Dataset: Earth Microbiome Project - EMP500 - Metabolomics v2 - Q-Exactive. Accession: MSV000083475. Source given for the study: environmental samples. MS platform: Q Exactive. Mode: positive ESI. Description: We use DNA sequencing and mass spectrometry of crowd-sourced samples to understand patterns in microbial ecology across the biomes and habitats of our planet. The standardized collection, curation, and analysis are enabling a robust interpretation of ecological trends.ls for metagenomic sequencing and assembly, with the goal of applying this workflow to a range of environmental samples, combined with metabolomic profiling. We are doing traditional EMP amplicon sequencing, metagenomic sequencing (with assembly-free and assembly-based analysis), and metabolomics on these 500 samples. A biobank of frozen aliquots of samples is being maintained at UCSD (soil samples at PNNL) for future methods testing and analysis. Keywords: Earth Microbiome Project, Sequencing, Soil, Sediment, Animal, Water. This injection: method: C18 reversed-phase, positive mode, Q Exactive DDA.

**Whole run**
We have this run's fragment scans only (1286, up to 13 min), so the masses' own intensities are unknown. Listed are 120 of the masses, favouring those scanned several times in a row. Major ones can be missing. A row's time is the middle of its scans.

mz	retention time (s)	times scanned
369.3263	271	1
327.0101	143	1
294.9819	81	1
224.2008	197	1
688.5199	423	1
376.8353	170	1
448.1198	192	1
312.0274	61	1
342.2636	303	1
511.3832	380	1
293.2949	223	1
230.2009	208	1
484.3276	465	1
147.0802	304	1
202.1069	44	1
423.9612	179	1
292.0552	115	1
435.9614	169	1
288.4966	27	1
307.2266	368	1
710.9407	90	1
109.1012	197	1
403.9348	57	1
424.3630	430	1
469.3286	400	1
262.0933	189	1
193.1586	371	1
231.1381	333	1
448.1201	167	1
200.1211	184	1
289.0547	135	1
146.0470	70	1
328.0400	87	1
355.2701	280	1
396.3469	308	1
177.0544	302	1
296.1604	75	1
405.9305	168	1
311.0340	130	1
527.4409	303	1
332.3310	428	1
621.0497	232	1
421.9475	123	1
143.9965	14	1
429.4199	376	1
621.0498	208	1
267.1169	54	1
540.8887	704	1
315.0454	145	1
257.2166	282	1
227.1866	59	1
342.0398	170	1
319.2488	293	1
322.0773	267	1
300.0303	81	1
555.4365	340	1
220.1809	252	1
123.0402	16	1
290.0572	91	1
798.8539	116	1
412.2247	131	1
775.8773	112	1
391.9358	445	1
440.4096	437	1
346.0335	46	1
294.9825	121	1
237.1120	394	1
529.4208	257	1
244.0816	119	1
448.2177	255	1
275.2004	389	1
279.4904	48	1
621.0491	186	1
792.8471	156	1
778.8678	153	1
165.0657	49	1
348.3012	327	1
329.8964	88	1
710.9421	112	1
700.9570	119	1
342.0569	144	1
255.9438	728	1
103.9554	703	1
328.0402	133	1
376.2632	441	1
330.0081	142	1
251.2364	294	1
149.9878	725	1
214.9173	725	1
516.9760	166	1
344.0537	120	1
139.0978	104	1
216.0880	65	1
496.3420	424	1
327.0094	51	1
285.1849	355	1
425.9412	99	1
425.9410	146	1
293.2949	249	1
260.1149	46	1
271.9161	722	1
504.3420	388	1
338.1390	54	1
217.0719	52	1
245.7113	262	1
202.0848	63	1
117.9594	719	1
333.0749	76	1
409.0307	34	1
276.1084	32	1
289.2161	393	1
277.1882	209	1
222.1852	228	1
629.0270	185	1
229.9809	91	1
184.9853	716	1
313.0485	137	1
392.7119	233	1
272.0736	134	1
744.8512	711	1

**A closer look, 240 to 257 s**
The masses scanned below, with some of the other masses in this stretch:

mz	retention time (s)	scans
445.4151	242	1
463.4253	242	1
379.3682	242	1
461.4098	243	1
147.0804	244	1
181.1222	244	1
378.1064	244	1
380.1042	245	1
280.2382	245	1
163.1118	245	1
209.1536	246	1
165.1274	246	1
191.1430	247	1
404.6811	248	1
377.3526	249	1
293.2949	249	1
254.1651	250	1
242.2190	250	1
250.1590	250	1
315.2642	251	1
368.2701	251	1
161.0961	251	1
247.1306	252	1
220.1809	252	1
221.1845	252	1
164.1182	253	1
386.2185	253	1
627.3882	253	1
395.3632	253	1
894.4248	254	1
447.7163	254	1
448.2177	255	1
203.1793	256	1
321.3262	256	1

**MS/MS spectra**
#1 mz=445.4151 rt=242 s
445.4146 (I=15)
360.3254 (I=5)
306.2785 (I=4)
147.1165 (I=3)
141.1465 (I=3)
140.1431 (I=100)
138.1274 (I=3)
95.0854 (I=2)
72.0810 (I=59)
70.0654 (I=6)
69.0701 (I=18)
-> C29H53N2O+; most likely C29H52N2O as [M+H]+. No structure assigned.
Ranked candidates for C29H52N2O [M+H]+: CC(C)=CCNCCCCN(CC=C(C)C)CC1C(C)=CCC2C(C)(C)C(O)CCC12C, p=0.54; none of these, p=0.46

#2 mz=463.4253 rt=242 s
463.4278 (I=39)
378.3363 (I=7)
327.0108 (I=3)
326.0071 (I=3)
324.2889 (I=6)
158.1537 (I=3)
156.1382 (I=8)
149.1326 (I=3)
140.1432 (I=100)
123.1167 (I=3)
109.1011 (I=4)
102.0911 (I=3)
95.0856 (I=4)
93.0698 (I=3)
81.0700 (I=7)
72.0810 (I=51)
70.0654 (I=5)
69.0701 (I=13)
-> C29H55N2O2+; most likely C29H54N2O2 as [M+H]+. No structure assigned.

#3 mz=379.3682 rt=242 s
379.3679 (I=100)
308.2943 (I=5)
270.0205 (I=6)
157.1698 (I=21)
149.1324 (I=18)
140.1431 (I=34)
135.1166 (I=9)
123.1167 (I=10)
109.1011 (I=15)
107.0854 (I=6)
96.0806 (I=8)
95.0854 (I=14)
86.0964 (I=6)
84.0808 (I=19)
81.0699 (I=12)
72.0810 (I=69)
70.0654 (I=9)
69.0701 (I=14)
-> Fragments: 157.1698 C9H21N2+, 149.1324 C11H17+, 140.1431 C9H18N+, 109.1011 C8H13+, 84.0808 C5H10N+, 72.0810 C4H10N+. C24H47N2O+; most likely C24H46N2O as [M+H]+. No structure assigned. Class: Prenol lipids.

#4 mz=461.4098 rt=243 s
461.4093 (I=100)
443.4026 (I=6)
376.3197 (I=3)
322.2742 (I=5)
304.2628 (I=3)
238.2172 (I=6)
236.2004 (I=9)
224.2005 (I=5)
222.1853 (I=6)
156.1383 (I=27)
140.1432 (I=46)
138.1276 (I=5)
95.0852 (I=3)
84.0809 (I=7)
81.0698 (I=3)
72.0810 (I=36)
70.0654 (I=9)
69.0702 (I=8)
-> Peaks explained: 140.1432 C9H18N+, 72.0810 C4H10N+. C29H53N2O2+; most likely C29H52N2O2 as [M+H]+. No structure assigned.

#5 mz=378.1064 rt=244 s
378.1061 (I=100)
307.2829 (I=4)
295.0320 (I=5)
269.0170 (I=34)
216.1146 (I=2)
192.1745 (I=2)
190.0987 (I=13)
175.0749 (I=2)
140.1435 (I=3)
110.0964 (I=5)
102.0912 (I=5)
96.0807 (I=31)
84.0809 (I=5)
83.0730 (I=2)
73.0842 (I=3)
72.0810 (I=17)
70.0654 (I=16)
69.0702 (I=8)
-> Tentative formulas, best first: C20H19ClF2NO2+, score 0.46; C19H19F2NO3P+, score 0.21. By mass alone: 102.0912 C5H12NO+, 96.0807 C6H10N+, 72.0810 C4H10N+, 70.0654 C4H8N+, 69.0702 C5H9+.

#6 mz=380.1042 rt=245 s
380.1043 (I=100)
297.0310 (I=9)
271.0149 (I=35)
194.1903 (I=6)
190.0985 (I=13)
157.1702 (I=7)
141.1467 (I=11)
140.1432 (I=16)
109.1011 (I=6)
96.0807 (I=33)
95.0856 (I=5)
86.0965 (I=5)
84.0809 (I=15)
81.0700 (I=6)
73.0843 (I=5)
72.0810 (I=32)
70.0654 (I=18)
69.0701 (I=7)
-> Tentative formulas, best first: C11H18N5O10+, score 0.20; C22H19ClNO3+, score 0.10. By mass alone: 140.1432 C9H18N+, 96.0807 C6H10N+, 84.0809 C5H10N+, 72.0810 C4H10N+, 70.0654 C4H8N+.

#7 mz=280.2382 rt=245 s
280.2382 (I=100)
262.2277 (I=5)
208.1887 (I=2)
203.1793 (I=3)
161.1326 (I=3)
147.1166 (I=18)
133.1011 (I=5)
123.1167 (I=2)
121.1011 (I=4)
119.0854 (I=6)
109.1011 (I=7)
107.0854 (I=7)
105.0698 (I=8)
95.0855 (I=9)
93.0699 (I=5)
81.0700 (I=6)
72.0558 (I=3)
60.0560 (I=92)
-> Best ion formula, uncertain: C16H30N3O+. The call may need more than this one scan.

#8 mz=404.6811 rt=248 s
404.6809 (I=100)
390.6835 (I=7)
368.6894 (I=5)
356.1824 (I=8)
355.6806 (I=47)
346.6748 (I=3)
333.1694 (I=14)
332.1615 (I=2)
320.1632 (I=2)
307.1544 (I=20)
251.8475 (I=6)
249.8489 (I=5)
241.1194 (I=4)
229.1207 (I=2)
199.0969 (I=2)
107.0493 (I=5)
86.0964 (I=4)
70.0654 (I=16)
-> By mass alone: 107.0493 C7H7O+, 86.0964 C5H12N+, 70.0654 C4H8N+.

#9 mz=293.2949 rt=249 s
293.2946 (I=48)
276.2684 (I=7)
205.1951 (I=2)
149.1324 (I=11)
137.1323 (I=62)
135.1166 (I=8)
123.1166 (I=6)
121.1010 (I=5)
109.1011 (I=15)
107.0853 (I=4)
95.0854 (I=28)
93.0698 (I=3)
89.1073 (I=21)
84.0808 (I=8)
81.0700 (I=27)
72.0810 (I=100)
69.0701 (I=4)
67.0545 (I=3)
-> C19H37N2+; most likely C19H36N2 as [M+H]+. No structure assigned.
Ranked candidates for C19H36N2 [M+H]+: CC(C)=CCCC(C)=CCCC(C)=CCNCCCCN, p=0.47; none of these, p=0.53

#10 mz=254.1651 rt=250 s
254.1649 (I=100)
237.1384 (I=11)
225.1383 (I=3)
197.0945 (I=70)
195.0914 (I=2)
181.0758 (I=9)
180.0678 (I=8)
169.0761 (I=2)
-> Fragment formulas: 237.1384 C16H17N2+, 181.0758 C12H9N2+. C16H20N3+; most likely C16H19N3 as [M+H]+. No structure assigned.

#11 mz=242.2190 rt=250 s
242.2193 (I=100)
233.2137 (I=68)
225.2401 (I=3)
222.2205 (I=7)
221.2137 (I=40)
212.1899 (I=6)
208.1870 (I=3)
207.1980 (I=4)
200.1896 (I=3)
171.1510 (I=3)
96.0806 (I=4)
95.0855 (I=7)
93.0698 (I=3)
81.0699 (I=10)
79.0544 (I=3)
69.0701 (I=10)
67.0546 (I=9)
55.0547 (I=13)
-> Not annotated.

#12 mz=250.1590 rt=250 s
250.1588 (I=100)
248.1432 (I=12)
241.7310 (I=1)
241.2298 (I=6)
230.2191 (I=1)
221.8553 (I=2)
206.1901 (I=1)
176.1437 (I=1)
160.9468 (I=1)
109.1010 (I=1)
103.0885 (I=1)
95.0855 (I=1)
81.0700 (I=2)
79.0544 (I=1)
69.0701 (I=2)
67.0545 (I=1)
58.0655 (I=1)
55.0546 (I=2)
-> Best ion formula, uncertain: C18H20N+.

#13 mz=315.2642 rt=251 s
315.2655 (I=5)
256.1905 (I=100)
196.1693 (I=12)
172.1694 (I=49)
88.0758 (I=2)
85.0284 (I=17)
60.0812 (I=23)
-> Assigned ions: 256.1905 C14H26NO3+, 172.1694 C10H22NO+, 60.0812 C3H10N+. Best ion formula, uncertain: C17H35N2O3+.

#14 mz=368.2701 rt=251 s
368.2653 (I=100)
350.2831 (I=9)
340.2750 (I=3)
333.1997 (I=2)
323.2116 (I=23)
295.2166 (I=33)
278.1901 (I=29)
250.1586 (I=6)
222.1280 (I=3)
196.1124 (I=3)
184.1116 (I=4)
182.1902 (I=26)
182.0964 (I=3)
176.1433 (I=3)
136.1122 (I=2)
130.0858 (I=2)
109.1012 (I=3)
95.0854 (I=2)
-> Tentative formulas, best first: C23H34N3O+, score 0.09. Mass differences fit C2H7N to 323.2116. By mass alone: 136.1122 C9H14N+, 130.0858 C6H12NO2+, 109.1012 C8H13+, 95.0854 C7H11+.

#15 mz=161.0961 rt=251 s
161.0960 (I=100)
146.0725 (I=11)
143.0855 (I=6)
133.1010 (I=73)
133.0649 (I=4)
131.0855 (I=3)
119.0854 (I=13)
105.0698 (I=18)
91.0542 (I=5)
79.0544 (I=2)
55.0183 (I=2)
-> Peaks explained: 143.0855 C11H11+, 133.1010 C10H13+, 131.0855 C10H11+, 119.0854 C9H11+, 105.0698 C8H9+, 91.0542 C7H7+. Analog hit: 4-Phenyl-3-buten-2-one | CC(=O)C=Cc1ccccc1 | [M+H]+ | delta +14.0157 | +CH2. So [M+H]+ of C11H12O. Most simply one more CH2 (methylated form or homolog), position undetermined. The formula is firmer than the structure.

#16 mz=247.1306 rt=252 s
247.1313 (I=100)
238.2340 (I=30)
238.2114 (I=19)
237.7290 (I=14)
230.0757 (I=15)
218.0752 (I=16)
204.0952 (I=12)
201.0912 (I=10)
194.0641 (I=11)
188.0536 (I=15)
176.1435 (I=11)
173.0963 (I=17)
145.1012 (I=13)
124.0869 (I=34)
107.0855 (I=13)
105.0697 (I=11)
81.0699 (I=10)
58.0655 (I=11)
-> By mass alone: 124.0869 C6H10N3+, 107.0855 C8H11+, 105.0697 C8H9+, 81.0699 C6H9+, 58.0655 C3H8N+.

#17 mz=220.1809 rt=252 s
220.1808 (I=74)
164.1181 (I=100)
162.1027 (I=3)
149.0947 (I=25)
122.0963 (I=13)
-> Assigned product ions: 164.1181 C9H14N3+, 122.0963 C8H12N+. Ion formula C13H22N3+; adduct and structure open.

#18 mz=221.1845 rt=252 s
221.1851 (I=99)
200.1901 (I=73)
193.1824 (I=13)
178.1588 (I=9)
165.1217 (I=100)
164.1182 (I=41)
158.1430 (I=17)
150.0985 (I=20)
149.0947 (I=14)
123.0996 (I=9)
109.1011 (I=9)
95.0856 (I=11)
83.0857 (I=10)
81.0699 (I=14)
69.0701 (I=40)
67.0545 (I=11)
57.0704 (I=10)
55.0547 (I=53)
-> Best ion formula, uncertain: C13H22N3+. The selected precursor is its M+1 isotope peak.

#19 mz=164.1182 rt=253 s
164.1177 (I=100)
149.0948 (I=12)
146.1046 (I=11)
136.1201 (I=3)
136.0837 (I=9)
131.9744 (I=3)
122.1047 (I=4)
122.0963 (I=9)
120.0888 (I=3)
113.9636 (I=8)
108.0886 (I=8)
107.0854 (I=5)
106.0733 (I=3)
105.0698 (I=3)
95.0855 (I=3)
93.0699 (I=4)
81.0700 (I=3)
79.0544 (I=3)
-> Best ion formula, uncertain: C9H14N3+.

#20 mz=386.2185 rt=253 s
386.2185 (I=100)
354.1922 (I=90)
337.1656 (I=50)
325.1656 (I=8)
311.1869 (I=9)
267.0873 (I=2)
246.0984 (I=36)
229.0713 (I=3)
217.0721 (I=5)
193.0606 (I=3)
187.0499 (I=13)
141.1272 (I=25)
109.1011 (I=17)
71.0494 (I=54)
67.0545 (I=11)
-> Fragment formulas: 354.1922 C19H24N5O2+, 337.1656 C19H21N4O2+, 246.0984 C11H12N5O2+, 71.0494 C4H7O+. C20H28N5O3+; most likely C20H27N5O3 as [M+H]+. No structure assigned.

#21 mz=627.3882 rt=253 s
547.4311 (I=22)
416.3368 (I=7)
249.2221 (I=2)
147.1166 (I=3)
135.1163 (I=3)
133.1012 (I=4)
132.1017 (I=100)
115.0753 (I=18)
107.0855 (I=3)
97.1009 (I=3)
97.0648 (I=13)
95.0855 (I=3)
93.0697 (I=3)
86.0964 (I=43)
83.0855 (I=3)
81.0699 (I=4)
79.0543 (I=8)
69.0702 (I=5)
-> Tentative formulas, best first: C29H59N2O10S+, score 0.09. Mass differences fit SO3 to 547.4311. By mass alone: 132.1017 C6H14NO2+, 115.0753 C6H11O2+, 97.0648 C6H9O+, 86.0964 C5H12N+, 79.0543 C6H7+.

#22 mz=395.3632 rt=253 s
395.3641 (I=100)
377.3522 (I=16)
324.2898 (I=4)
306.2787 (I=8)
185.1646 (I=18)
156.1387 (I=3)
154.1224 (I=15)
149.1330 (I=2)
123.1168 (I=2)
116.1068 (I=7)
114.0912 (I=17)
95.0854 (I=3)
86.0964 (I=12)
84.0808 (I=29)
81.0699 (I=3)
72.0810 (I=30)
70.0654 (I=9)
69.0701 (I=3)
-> Fragments: 185.1646 C10H21N2O+, 84.0808 C5H10N+, 72.0810 C4H10N+. Best ion formula, uncertain: C24H47N2O2+.

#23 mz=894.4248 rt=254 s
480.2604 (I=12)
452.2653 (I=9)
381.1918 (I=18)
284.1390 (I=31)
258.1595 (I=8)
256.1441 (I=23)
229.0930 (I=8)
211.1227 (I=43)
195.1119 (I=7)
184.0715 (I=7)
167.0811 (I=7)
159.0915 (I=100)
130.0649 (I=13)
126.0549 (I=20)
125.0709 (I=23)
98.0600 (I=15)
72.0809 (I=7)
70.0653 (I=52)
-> Fragment formulas: 284.1390 C16H18N3O2+, 256.1441 C15H18N3O+, 211.1227 C14H15N2+, 159.0915 C10H11N2+, 125.0709 C6H9N2O+, 70.0653 C4H8N+. Best ion formula, uncertain: C45H56N11O9+.

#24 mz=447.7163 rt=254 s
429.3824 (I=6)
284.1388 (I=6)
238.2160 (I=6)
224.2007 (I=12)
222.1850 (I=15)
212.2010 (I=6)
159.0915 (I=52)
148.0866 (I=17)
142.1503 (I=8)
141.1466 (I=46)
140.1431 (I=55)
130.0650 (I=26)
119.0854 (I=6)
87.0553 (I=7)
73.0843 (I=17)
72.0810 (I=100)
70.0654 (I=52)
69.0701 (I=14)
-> By mass alone: 159.0915 C10H11N2+, 140.1431 C9H18N+, 130.0650 C9H8N+, 72.0810 C4H10N+, 70.0654 C4H8N+.

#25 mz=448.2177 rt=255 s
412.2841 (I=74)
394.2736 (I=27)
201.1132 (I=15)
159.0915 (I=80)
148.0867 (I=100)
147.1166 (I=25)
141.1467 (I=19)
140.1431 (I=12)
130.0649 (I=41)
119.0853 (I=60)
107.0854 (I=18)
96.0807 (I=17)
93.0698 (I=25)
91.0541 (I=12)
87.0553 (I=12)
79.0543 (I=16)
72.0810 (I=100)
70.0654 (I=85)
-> By mass alone: 159.0915 C10H11N2+, 148.0867 C8H10N3+, 119.0853 C9H11+, 72.0810 C4H10N+, 70.0654 C4H8N+.

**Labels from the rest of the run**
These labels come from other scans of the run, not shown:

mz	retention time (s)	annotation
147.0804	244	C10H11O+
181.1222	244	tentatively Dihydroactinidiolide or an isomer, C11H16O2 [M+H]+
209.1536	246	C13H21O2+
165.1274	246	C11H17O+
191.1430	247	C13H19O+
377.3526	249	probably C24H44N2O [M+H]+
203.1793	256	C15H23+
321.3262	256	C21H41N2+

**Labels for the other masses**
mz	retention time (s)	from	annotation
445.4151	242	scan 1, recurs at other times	probably C29H52N2O [M+H]+ (perhaps background, or a peak's tail)
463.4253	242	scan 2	probably C29H54N2O2 [M+H]+
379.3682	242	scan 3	probably C24H46N2O [M+H]+
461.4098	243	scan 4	probably C29H52N2O2 [M+H]+
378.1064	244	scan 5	unknown
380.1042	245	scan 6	unknown
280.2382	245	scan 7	tentatively C16H30N3O+
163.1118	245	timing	probably [M+H-H2O]+ of the molecule that gives 181.1222 (tentatively Dihydroactinidiolide or an isomer)
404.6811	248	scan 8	unknown
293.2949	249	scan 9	probably C19H36N2 [M+H]+
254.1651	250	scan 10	probably C16H19N3 [M+H]+
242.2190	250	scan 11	unknown
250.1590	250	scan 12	tentatively C18H20N+
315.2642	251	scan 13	tentatively C17H35N2O3+
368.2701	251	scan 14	unknown
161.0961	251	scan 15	probably C11H12O [M+H]+
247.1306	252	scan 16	unknown
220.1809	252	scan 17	C13H22N3+
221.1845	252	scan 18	perhaps an isotope peak of C13H22N3+
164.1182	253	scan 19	tentatively C9H14N3+
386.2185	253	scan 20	probably C20H27N5O3 [M+H]+
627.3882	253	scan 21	unknown
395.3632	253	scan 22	tentatively C24H47N2O2+
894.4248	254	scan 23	tentatively C45H56N11O9+
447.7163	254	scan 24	unknown
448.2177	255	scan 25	unknown

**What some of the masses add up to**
- At 244 s, 2 masses probably come from one molecule, tentatively Dihydroactinidiolide or an isomer (C11H16O2): 181.1222 [M+H]+ and 163.1118 [M+H-H2O]+.